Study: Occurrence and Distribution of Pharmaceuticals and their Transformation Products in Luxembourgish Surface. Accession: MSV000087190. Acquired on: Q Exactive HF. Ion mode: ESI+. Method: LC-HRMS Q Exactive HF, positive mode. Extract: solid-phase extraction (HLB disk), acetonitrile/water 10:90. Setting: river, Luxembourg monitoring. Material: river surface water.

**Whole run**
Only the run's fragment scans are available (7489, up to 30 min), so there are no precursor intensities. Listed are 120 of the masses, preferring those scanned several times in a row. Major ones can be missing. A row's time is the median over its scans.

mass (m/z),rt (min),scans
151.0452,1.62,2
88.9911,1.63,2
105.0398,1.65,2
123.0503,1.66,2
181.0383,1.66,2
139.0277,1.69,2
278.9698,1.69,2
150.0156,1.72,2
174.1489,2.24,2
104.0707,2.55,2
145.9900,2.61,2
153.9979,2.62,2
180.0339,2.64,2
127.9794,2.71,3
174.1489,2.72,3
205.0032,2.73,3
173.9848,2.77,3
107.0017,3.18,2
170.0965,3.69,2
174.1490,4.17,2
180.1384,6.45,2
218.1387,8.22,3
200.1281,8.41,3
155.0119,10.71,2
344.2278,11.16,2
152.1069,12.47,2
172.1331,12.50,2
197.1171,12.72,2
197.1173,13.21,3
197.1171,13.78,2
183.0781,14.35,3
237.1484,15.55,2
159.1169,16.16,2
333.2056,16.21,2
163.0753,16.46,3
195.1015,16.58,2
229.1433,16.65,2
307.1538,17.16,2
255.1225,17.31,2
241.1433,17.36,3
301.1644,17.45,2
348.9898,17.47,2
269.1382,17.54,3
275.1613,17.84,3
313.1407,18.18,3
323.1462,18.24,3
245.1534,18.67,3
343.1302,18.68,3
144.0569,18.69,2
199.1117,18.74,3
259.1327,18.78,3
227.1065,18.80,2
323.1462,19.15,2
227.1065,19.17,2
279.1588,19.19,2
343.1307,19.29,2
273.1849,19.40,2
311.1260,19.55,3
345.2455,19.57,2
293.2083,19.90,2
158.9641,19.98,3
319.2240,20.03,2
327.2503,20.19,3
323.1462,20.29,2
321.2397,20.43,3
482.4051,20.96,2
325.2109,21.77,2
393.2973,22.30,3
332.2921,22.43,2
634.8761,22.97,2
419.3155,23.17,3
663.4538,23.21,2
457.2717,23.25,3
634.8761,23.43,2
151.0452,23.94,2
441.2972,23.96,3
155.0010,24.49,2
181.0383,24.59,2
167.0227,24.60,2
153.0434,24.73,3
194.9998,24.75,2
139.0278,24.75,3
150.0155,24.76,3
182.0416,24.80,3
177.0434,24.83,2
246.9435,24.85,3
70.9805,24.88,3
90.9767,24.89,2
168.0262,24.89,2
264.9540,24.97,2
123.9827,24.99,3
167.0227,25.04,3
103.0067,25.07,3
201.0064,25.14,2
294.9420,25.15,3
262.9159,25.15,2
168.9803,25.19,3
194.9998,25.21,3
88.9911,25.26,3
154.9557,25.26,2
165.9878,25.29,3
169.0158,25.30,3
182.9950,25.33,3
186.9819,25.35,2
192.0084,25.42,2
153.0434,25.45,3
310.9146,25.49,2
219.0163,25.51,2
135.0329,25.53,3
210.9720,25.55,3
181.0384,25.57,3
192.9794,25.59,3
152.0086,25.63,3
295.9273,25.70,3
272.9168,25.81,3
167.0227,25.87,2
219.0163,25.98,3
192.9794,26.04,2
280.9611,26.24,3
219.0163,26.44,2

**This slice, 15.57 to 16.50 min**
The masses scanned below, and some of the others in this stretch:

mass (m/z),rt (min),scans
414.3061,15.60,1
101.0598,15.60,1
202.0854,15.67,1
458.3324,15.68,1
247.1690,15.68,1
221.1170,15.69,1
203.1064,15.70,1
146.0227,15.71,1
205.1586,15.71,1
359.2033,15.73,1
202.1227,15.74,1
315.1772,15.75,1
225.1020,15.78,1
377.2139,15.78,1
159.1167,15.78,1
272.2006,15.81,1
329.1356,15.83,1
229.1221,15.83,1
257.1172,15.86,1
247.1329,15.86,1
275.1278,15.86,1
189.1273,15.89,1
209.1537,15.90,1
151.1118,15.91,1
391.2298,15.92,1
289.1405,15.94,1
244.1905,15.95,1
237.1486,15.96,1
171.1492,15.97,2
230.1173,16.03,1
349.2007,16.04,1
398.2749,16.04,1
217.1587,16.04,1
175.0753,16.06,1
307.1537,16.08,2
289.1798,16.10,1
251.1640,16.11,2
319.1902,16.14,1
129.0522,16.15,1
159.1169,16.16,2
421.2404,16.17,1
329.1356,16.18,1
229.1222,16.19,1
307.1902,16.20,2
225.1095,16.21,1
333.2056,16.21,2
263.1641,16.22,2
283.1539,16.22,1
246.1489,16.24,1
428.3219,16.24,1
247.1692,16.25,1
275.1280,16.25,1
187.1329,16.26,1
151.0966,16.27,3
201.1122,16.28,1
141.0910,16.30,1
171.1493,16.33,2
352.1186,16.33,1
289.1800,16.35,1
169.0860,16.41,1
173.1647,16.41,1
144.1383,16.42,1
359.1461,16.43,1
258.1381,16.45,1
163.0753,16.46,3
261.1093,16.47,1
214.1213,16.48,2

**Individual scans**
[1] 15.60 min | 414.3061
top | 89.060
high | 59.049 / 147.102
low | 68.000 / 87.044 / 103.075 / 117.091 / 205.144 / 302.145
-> Likely formula C19H40O8 ([M+NH4]+, ion C19H44NO8+). Likely class: Organooxygen compounds.
Ranked candidates for C19H40O8 [M+NH4]+:
0.08 CC(CO)OCC(C)OCC(C)OCC(C)OCC(C)OCCOCCO (in silico)
0.03 CC(O)COC(C)COC(C)COC(C)COC(C)COCCOCCO (in silico)
0.89 something else
Peak assignments:
59.049 C3H7O+
87.044 C4H7O2+
89.060 C4H9O2+
117.091 C6H13O2+
147.102 C7H15O3+

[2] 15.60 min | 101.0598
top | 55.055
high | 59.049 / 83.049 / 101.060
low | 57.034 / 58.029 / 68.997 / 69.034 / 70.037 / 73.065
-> Composition C5H9O2+; not identified further.
Peak assignments:
55.055 C4H7+ loss of CH2O2
59.049 C3H7O+ loss of C2H2O
83.049 C5H7O+ loss of H2O
101.060 C5H9O2+ (precursor)

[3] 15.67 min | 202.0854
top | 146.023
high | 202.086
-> Tentatively Desethylterbuthylazine, CC(C)(C)Nc1nc(N)nc(Cl)n1 (C7H12ClN5, [M+H]+). Likely class: Triazines.
Ranked candidates for C7H12ClN5 [M+H]+:
0.65 Desethylterbuthylazine, CC(C)(C)Nc1nc(N)nc(Cl)n1
0.07 2-N-butan-2-yl-6-chloro-1,3,5-triazine-2,4-diamine, CCC(C)Nc1nc(N)nc(Cl)n1
0.28 something else

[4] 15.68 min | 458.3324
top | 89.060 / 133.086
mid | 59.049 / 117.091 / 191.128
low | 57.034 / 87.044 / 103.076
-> Likely formula C21H44O9 ([M+NH4]+, ion C21H48NO9+). Likely class: Organooxygen compounds.
Ranked candidates for C21H44O9 [M+NH4]+:
0.09 CC(CO)OCC(C)OCC(C)OCC(C)OCC(C)OCCOCCOCCO (in silico)
0.04 CC(O)COC(C)COC(C)COC(C)COC(C)COCCOCCOCCO (in silico)
0.87 something else
Peak assignments:
59.049 C3H7O+
89.060 C4H9O2+
103.076 C5H11O2+
117.091 C6H13O2+
133.086 C6H13O3+
191.128 C9H19O4+

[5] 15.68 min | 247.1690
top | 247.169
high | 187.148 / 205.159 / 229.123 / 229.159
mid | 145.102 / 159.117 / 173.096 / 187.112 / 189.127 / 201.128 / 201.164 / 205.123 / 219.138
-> Composition C16H23O2+; not identified further.
Peak assignments:
145.102 C11H13+
159.117 C12H15+ loss of C4H8O2
173.096 C12H13O+ loss of C4H10O
187.112 C13H15O+ loss of C3H8O
187.148 C14H19+ loss of C2H4O2
189.127 C13H17O+ loss of C3H6O
201.128 C14H17O+ loss of C2H6O
201.164 C15H21+ loss of CH2O2
205.123 C13H17O2+ loss of C3H6
205.159 C14H21O+ loss of C2H2O
219.138 C14H19O2+ loss of C2H4
229.159 C16H21O+ loss of H2O
247.169 C16H23O2+ (precursor)

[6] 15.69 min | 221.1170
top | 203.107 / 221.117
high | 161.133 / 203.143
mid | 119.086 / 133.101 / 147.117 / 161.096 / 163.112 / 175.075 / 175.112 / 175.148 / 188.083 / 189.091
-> Level 3: related to the [M+H]+ ion of Terrecyclic Acid, C=C1C(=O)CC2C3CCC(C(=O)O)C12CC3(C)C, with -C2H4 (-28.0313 Da). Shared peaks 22, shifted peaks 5. So [M+H]+ of C13H16O3. The link is tentative.
Peak assignments:
119.086 C9H11+
133.101 C10H13+ loss of C3H4O3
147.117 C11H15+ loss of C2H2O3
161.096 C11H13O+ loss of C2H4O2
175.075 C11H11O2+ loss of C2H6O
175.112 C12H15O+ loss of CH2O2
203.107 C13H15O2+ loss of H2O
221.117 C13H17O3+ (precursor)

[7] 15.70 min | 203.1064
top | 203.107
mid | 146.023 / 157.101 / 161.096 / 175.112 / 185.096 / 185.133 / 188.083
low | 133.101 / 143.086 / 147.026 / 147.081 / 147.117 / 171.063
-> Comes out with scan 6, and the two masses fit one molecule, C13H16O3, as [M+H]+ there and [M+H-H2O]+ here. The ion is then C13H15O2+.
Peak assignments:
133.101 C10H13+ loss of C3H2O2
143.086 C11H11+ loss of C2H4O2
147.081 C10H11O+ loss of C3H4O
147.117 C11H15+ loss of C2O2
157.101 C12H13+ loss of CH2O2
161.096 C11H13O+ loss of C2H2O
175.112 C12H15O+ loss of CO
185.096 C13H13O+ loss of H2O
188.083 C12H12O2+•
203.107 C13H15O2+ (precursor)

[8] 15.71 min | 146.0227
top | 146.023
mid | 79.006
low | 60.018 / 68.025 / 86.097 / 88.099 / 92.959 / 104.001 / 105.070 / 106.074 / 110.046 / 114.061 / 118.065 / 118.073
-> Composition C3H5ClN5+; not identified further. Likely class: Triazines. Possibly formed in the source.

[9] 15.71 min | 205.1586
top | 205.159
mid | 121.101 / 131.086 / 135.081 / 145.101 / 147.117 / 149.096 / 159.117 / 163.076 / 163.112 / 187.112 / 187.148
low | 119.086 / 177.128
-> Composition C14H21O+; not identified further.
Peak assignments:
119.086 C9H11+ loss of C5H10O
121.101 C9H13+ loss of C5H8O
131.086 C10H11+ loss of C4H10O
135.081 C9H11O+ loss of C5H10
145.101 C11H13+ loss of C3H8O
147.117 C11H15+ loss of C3H6O
149.096 C10H13O+ loss of C4H8
159.117 C12H15+ loss of C2H6O
163.112 C11H15O+ loss of C3H6
177.128 C12H17O+ loss of C2H4
187.148 C14H19+ loss of H2O
205.159 C14H21O+ (precursor)

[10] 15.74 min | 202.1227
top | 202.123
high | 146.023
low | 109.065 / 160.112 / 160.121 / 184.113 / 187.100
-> Ion formula probably C13H16NO+.

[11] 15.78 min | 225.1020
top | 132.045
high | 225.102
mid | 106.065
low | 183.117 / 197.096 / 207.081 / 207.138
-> Composition C14H13N2O+; not identified further.
Peak assignments:
106.065 C7H8N+
132.045 C8H6NO+ loss of C6H7N
225.102 C14H13N2O+ (precursor)

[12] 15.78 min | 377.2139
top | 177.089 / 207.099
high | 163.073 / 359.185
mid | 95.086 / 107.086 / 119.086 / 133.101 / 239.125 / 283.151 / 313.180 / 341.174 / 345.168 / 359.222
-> [M+H]+ of C14H28N6O6: COCN(CO)c1nc(N(COC)COC)nc(N(COC)COC)n1, or an isomer much like it.
Ranked candidates for C14H28N6O6 [M+H]+:
0.41 COCN(CO)c1nc(N(COC)COC)nc(N(COC)COC)n1
0.04 COCN(COC)c1nc(N(COC)COC)nc(N(COC)OC)n1
0.55 something else
Peak assignments:
95.086 C7H11+
107.086 C8H11+
119.086 C9H11+
133.101 C10H13+
163.073 C6H7N6+
177.089 C7H9N6+
207.099 C8H11N6O+
239.125 C8H19N2O6+
283.151 C11H19N6O3+

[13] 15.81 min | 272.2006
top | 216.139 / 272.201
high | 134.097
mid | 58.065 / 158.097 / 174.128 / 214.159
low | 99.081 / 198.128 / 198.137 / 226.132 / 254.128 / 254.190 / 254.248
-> Likely formula C18H25NO ([M+H]+, ion C18H26NO+).
Peak assignments:
58.065 C3H8N+
99.081 C6H11O+
134.097 C9H12N+
158.097 C11H12N+
174.128 C12H16N+ loss of C6H10O
214.159 C15H20N+ loss of C3H6O
216.139 C14H18NO+ loss of C4H8
254.190 C18H24N+ loss of H2O
272.201 C18H26NO+ (precursor)

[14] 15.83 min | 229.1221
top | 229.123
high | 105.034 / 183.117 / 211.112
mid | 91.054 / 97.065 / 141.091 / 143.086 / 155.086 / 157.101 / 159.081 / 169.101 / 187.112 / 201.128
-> Composition C15H17O2+; not identified further.
Peak assignments:
91.054 C7H7+
97.065 C6H9O+
105.034 C7H5O+
141.091 C8H13O2+ loss of C7H4
143.086 C11H11+ loss of C4H6O2
155.086 C12H11+ loss of C3H6O2
157.101 C12H13+ loss of C3H4O2
159.081 C11H11O+ loss of C4H6O
169.101 C13H13+ loss of C2H4O2
183.117 C14H15+ loss of CH2O2
187.112 C13H15O+ loss of C2H2O
201.128 C14H17O+ loss of CO
211.112 C15H15O+ loss of H2O
229.123 C15H17O2+ (precursor)

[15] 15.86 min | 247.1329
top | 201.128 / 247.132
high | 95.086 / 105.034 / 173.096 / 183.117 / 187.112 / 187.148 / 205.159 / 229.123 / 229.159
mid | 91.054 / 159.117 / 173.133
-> Composition C15H19O3+; not identified further.
Peak assignments:
91.054 C7H7+
95.086 C7H11+
105.034 C7H5O+
159.117 C12H15+ loss of C3H4O3
173.096 C12H13O+ loss of C3H6O2
173.133 C13H17+ loss of C2H2O3
183.117 C14H15+ loss of CH2O2 + H2O
187.112 C13H15O+ loss of C2H4O2
201.128 C14H17O+ loss of CH2O2
229.123 C15H17O2+ loss of H2O
247.132 C15H19O3+ (precursor)

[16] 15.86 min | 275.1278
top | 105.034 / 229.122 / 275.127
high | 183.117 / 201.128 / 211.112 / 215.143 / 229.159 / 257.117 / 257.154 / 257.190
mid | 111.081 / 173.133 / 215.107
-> Composition C16H19O4+; not identified further.
Peak assignments:
105.034 C7H5O+
111.081 C7H11O+
173.133 C13H17+
183.117 C14H15+ loss of C2H4O4
201.128 C14H17O+ loss of C2H2O3
211.112 C15H15O+ loss of CH2O2 + H2O
215.107 C14H15O2+ loss of C2H4O2
229.122 C15H17O2+ loss of CH2O2
257.117 C16H17O3+ loss of H2O
275.127 C16H19O4+ (precursor)

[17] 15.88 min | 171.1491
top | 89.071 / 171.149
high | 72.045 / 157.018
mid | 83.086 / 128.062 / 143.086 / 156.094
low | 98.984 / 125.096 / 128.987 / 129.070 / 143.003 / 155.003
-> Likely formula C9H18N2O ([M+H]+, ion C9H19N2O+).
Ranked candidates for C9H18N2O [M+H]+:
0.31 3-Cyclohexyl-1,1-dimethylurea, CN(C)C(=O)NC1CCCCC1
0.69 something else
Peak assignments:
72.045 C3H6NO+ loss of C6H13N
83.086 C6H11+ loss of C3H8N2O
89.071 C3H9N2O+ loss of C6H10
171.149 C9H19N2O+ (precursor)

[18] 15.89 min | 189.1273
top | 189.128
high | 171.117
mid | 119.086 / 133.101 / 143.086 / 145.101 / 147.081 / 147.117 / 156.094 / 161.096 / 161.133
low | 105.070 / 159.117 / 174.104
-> Composition C13H17O+; not identified further.
Peak assignments:
105.070 C8H9+ loss of C5H8O
119.086 C9H11+ loss of C4H6O
133.101 C10H13+ loss of C3H4O
143.086 C11H11+ loss of C2H6O
145.101 C11H13+ loss of C2H4O
147.081 C10H11O+ loss of C3H6
147.117 C11H15+ loss of C2H2O
156.094 C12H12+•
159.117 C12H15+ loss of CH2O
161.096 C11H13O+ loss of C2H4
161.133 C12H17+ loss of CO
171.117 C13H15+ loss of H2O
174.104 C12H14O+•
189.128 C13H17O+ (precursor)

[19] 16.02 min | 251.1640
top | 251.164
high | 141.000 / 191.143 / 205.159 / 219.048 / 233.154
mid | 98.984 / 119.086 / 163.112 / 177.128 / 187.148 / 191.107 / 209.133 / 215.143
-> Likely formula C15H22O3 ([M+H]+, ion C15H23O3+).
Peak assignments:
119.086 C9H11+
163.112 C11H15O+ loss of C4H8O2
177.128 C12H17O+ loss of C3H6O2
187.148 C14H19+ loss of CH2O2 + H2O
191.107 C12H15O2+ loss of C3H8O
191.143 C13H19O+ loss of C2H4O2
205.159 C14H21O+ loss of CH2O2
215.143 C15H19O+ loss of 2 H2O
233.154 C15H21O2+ loss of H2O
251.164 C15H23O3+ (precursor)

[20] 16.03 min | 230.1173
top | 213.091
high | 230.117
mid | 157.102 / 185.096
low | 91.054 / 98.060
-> Composition C14H16NO2+; not identified further.
Peak assignments:
91.054 C7H7+
98.060 C5H8NO+
157.102 C12H13+ loss of C2H3NO2
185.096 C13H13O+ loss of CH3NO
213.091 C14H13O2+ loss of NH3
230.117 C14H16NO2+ (precursor)

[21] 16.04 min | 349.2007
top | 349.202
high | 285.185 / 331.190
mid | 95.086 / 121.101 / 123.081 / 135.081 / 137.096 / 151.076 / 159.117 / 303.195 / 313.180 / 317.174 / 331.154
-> Composition C20H29O5+; not identified further.
Peak assignments:
95.086 C7H11+
121.101 C9H13+
123.081 C8H11O+
135.081 C9H11O+
137.096 C9H13O+
151.076 C9H11O2+
159.117 C12H15+
285.185 C19H25O2+ loss of CH2O2 + H2O
303.195 C19H27O3+ loss of CH2O2
313.180 C20H25O3+ loss of 2 H2O
331.190 C20H27O4+ loss of H2O
349.202 C20H29O5+ (precursor)

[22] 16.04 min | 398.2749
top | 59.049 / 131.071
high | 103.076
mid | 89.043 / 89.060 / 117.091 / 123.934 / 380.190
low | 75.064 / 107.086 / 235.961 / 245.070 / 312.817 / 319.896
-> Likely formula C18H36O8 ([M+NH4]+, ion C18H40NO8+). Likely class: Organooxygen compounds.
Ranked candidates for C18H36O8 [M+NH4]+:
0.20 CC(O)COC(C)COC(C)COC(C)COC(C)COC(C)C(=O)O (in silico)
0.03 CC(O)COC(C)COC(C)COC(C)C(=O)OC(C)COC(C)CO
0.77 something else
Peak assignments:
59.049 C3H7O+
89.060 C4H9O2+
103.076 C5H11O2+
107.086 C8H11+
117.091 C6H13O2+
131.071 C6H11O3+

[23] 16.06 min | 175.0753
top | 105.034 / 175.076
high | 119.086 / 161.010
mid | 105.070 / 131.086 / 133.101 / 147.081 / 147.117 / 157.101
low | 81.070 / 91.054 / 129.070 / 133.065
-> Composition C11H11O2+; not identified further.
Peak assignments:
91.054 C7H7+ loss of C4H4O2
105.034 C7H5O+ loss of C4H6O
105.070 C8H9+ loss of C3H2O2
119.086 C9H11+ loss of C2O2
129.070 C10H9+ loss of CH2O2
131.086 C10H11+ loss of CO2
133.065 C9H9O+ loss of C2H2O
147.081 C10H11O+ loss of CO
175.076 C11H11O2+ (precursor)

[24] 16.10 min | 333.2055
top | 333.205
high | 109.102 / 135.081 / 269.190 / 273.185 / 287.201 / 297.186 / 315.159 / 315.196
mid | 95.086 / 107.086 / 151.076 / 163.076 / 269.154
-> Composition C20H29O4+; not identified further.
Peak assignments:
95.086 C7H11+
107.086 C8H11+
109.102 C8H13+
135.081 C9H11O+
151.076 C9H11O2+
163.076 C10H11O2+
269.154 C18H21O2+
269.190 C19H25O+ loss of CH2O2 + H2O
273.185 C18H25O2+ loss of C2H4O2
287.201 C19H27O2+ loss of CH2O2
297.186 C20H25O2+ loss of 2 H2O
315.196 C20H27O3+ loss of H2O
333.205 C20H29O4+ (precursor)

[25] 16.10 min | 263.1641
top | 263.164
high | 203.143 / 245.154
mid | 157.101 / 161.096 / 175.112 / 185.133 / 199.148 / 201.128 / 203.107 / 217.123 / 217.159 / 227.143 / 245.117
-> Composition C16H23O3+; not identified further.
Peak assignments:
157.101 C12H13+
161.096 C11H13O+
175.112 C12H15O+ loss of C4H8O2
185.133 C14H17+ loss of C2H6O3
199.148 C15H19+ loss of CH2O2 + H2O
201.128 C14H17O+ loss of C2H6O2
203.107 C13H15O2+ loss of C3H8O
203.143 C14H19O+ loss of C2H4O2
217.123 C14H17O2+ loss of C2H6O
217.159 C15H21O+ loss of CH2O2
227.143 C16H19O+ loss of 2 H2O
245.154 C16H21O2+ loss of H2O
263.164 C16H23O3+ (precursor)

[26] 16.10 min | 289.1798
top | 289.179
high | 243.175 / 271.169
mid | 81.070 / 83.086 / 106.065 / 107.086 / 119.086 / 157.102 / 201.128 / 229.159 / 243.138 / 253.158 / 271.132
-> Composition C18H25O3+; not identified further.
Peak assignments:
81.070 C6H9+
83.086 C6H11+
107.086 C8H11+
119.086 C9H11+
157.102 C12H13+
201.128 C14H17O+ loss of C4H8O2
229.159 C16H21O+ loss of C2H4O2
243.138 C16H19O2+ loss of C2H6O
243.175 C17H23O+ loss of CH2O2
253.158 C18H21O+ loss of 2 H2O
271.169 C18H23O2+ loss of H2O
289.179 C18H25O3+ (precursor)

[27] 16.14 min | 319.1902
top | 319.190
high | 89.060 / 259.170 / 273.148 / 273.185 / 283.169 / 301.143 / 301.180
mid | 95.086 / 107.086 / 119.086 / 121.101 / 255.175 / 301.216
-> Composition C19H27O4+; not identified further.
Peak assignments:
95.086 C7H11+
107.086 C8H11+
119.086 C9H11+
121.101 C9H13+
255.175 C18H23O+ loss of CH2O2 + H2O
259.170 C17H23O2+ loss of C2H4O2
273.148 C17H21O3+ loss of C2H6O
273.185 C18H25O2+ loss of CH2O2
283.169 C19H23O2+ loss of 2 H2O
301.180 C19H25O3+ loss of H2O
319.190 C19H27O4+ (precursor)

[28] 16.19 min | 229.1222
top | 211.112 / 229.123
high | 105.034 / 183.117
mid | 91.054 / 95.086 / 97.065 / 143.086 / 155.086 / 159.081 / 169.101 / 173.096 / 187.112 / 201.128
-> Composition C15H17O2+; not identified further.
Peak assignments:
91.054 C7H7+
95.086 C7H11+
97.065 C6H9O+
105.034 C7H5O+
143.086 C11H11+ loss of C4H6O2
155.086 C12H11+ loss of C3H6O2
159.081 C11H11O+ loss of C4H6O
169.101 C13H13+ loss of C2H4O2
173.096 C12H13O+ loss of C3H4O
183.117 C14H15+ loss of CH2O2
187.112 C13H15O+ loss of C2H2O
201.128 C14H17O+ loss of CO
211.112 C15H15O+ loss of H2O
229.123 C15H17O2+ (precursor)

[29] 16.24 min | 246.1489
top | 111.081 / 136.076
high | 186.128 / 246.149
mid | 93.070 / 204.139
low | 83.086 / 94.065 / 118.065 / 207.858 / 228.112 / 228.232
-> Likely formula C15H19NO2 ([M+H]+, ion C15H20NO2+).
Ranked candidates for C15H19NO2 [M+H]+:
0.17 N-acetyl-N-phenylcyclohexanecarboxamide, CC(=O)N(C(=O)C1CCCCC1)c1ccccc1
0.05 N-(2-acetylphenyl)cyclohexanecarboxamide, CC(=O)c1ccccc1NC(=O)C1CCCCC1
0.78 something else
Peak assignments:
93.070 C7H9+
111.081 C7H11O+
118.065 C8H8N+
136.076 C8H10NO+
186.128 C13H16N+ loss of C2H4O2
204.139 C13H18NO+ loss of C2H2O
246.149 C15H20NO2+ (precursor)

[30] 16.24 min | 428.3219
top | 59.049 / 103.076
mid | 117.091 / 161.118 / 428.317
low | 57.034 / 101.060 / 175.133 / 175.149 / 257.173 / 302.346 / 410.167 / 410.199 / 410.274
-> Likely formula C20H42O8 ([M+NH4]+, ion C20H46NO8+). Likely class: Organooxygen compounds.
Ranked candidates for C20H42O8 [M+NH4]+:
0.13 CC(O)COC(C)COC(C)COC(C)COC(C)COC(C)COCCO (in silico)
0.04 CC(CO)OCC(C)OCC(C)OCC(C)OCC(C)OCC(C)OCCO (in silico)
0.83 something else
Peak assignments:
57.034 C3H5O+
59.049 C3H7O+
103.076 C5H11O2+
117.091 C6H13O2+
161.118 C8H17O3+

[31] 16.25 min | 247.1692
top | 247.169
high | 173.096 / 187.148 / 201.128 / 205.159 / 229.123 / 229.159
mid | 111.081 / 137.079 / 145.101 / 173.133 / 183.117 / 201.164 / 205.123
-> Composition C16H23O2+; not identified further.
Peak assignments:
111.081 C7H11O+
145.101 C11H13+
173.096 C12H13O+ loss of C4H10O
173.133 C13H17+ loss of C3H6O2
183.117 C14H15+
187.148 C14H19+ loss of C2H4O2
201.128 C14H17O+ loss of C2H6O
201.164 C15H21+ loss of CH2O2
205.123 C13H17O2+ loss of C3H6
205.159 C14H21O+ loss of C2H2O
229.159 C16H21O+ loss of H2O
247.169 C16H23O2+ (precursor)

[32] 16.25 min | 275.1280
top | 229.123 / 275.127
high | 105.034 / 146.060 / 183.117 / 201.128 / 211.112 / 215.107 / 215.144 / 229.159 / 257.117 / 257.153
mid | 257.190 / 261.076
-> Composition C16H19O4+; not identified further.
Peak assignments:
105.034 C7H5O+
183.117 C14H15+ loss of C2H4O4
201.128 C14H17O+ loss of C2H2O3
211.112 C15H15O+ loss of CH2O2 + H2O
215.107 C14H15O2+ loss of C2H4O2
229.123 C15H17O2+ loss of CH2O2
257.117 C16H17O3+ loss of H2O
275.127 C16H19O4+ (precursor)

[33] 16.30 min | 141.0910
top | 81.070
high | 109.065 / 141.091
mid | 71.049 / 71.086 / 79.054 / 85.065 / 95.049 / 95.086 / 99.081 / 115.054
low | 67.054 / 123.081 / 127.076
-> Composition C8H13O2+; not identified further.
Peak assignments:
71.049 C4H7O+ loss of C4H6O
71.086 C5H11+ loss of C3H2O2
79.054 C6H7+ loss of C2H6O2
81.070 C6H9+ loss of C2H4O2
85.065 C5H9O+ loss of C3H4O
95.049 C6H7O+ loss of C2H6O
95.086 C7H11+ loss of CH2O2
99.081 C6H11O+ loss of C2H2O
109.065 C7H9O+ loss of CH4O
123.081 C8H11O+ loss of H2O
141.091 C8H13O2+ (precursor)

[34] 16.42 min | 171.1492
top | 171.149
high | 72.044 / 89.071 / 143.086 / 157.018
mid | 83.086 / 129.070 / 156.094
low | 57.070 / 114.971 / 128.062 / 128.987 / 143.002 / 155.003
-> Likely formula C9H18N2O ([M+H]+, ion C9H19N2O+).
Ranked candidates for C9H18N2O [M+H]+:
0.31 3-Cyclohexyl-1,1-dimethylurea, CN(C)C(=O)NC1CCCCC1
0.69 something else
Peak assignments:
72.044 C3H6NO+ loss of C6H13N
83.086 C6H11+ loss of C3H8N2O
89.071 C3H9N2O+ loss of C6H10
171.149 C9H19N2O+ (precursor)

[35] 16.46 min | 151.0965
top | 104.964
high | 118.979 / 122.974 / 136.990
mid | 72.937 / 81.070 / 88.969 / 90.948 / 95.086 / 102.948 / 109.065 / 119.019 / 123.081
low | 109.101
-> Likely formula C6H14O4 ([M+H]+, ion C6H15O4+). Much of the strong signal is not assigned to this ion.

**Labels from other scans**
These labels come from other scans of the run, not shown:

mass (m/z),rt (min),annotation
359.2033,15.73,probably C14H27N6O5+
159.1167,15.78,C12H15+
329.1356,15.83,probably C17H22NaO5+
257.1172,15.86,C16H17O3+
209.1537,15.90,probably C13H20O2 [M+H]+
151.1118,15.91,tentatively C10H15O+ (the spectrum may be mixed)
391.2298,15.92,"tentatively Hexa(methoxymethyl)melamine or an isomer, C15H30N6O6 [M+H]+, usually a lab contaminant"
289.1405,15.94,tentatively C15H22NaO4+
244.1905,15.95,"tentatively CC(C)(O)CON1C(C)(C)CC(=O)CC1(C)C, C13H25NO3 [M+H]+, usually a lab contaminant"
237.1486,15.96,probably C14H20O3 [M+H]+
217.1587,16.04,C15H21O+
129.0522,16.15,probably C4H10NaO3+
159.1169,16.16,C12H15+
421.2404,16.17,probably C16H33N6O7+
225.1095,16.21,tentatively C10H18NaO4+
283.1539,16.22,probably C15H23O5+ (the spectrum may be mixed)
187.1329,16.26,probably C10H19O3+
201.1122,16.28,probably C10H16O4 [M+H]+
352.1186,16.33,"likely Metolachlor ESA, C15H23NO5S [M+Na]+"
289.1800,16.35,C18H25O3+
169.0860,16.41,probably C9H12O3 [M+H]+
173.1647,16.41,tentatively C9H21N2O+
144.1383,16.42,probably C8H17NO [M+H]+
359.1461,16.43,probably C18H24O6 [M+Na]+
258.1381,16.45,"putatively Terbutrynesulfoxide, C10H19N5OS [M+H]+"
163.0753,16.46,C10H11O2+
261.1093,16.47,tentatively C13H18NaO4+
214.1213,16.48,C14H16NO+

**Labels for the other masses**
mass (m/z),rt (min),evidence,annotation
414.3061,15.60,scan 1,probably C19H40O8 [M+NH4]+
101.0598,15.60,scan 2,C5H9O2+
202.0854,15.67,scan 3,"tentatively Desethylterbuthylazine, C7H12ClN5 [M+H]+"
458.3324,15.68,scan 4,probably C21H44O9 [M+NH4]+
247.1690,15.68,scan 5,C16H23O2+
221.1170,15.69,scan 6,probably C13H16O3 [M+H]+
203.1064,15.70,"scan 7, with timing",probably [M+H-H2O]+ of the molecule that gives 221.1170 (C13H16O3)
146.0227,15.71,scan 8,C3H5ClN5+
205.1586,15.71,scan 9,C14H21O+
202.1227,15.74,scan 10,tentatively C13H16NO+
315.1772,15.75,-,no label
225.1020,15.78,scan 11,C14H13N2O+
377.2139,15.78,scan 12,"COCN(CO)c1nc(N(COC)COC)nc(N(COC)COC)n1 or an isomer, C14H28N6O6 [M+H]+, usually a lab contaminant"
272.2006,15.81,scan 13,probably C18H25NO [M+H]+
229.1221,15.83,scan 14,C15H17O2+
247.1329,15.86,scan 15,C15H19O3+
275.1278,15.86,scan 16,C16H19O4+
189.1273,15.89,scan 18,C13H17O+
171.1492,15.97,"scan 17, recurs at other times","probably C9H18N2O [M+H]+ (perhaps background, or a peak's tail)"
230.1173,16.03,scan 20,C14H16NO2+
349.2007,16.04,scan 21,C20H29O5+
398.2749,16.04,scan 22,probably C18H36O8 [M+NH4]+
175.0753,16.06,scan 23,C11H11O2+
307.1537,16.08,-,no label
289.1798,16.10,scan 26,C18H25O3+
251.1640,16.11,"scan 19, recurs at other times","probably C15H22O3 [M+H]+ (perhaps background, or a peak's tail)"
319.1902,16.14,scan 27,C19H27O4+
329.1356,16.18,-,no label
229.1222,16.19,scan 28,C15H17O2+
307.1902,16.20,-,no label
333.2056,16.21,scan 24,C20H29O4+
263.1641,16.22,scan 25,C16H23O3+
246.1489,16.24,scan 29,probably C15H19NO2 [M+H]+
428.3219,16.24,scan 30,probably C20H42O8 [M+NH4]+
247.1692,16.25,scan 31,C16H23O2+
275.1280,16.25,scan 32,C16H19O4+
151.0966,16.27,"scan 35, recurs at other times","probably C6H14O4 [M+H]+ (the spectrum may be mixed) (perhaps background, or a peak's tail)"
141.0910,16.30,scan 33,C8H13O2+
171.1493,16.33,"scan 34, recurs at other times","probably C9H18N2O [M+H]+ (perhaps background, or a peak's tail)"

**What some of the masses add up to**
- At 15.69 min, 2 masses probably come from one molecule, C13H16O3: 221.1170 [M+H]+ and 203.1064 [M+H-H2O]+.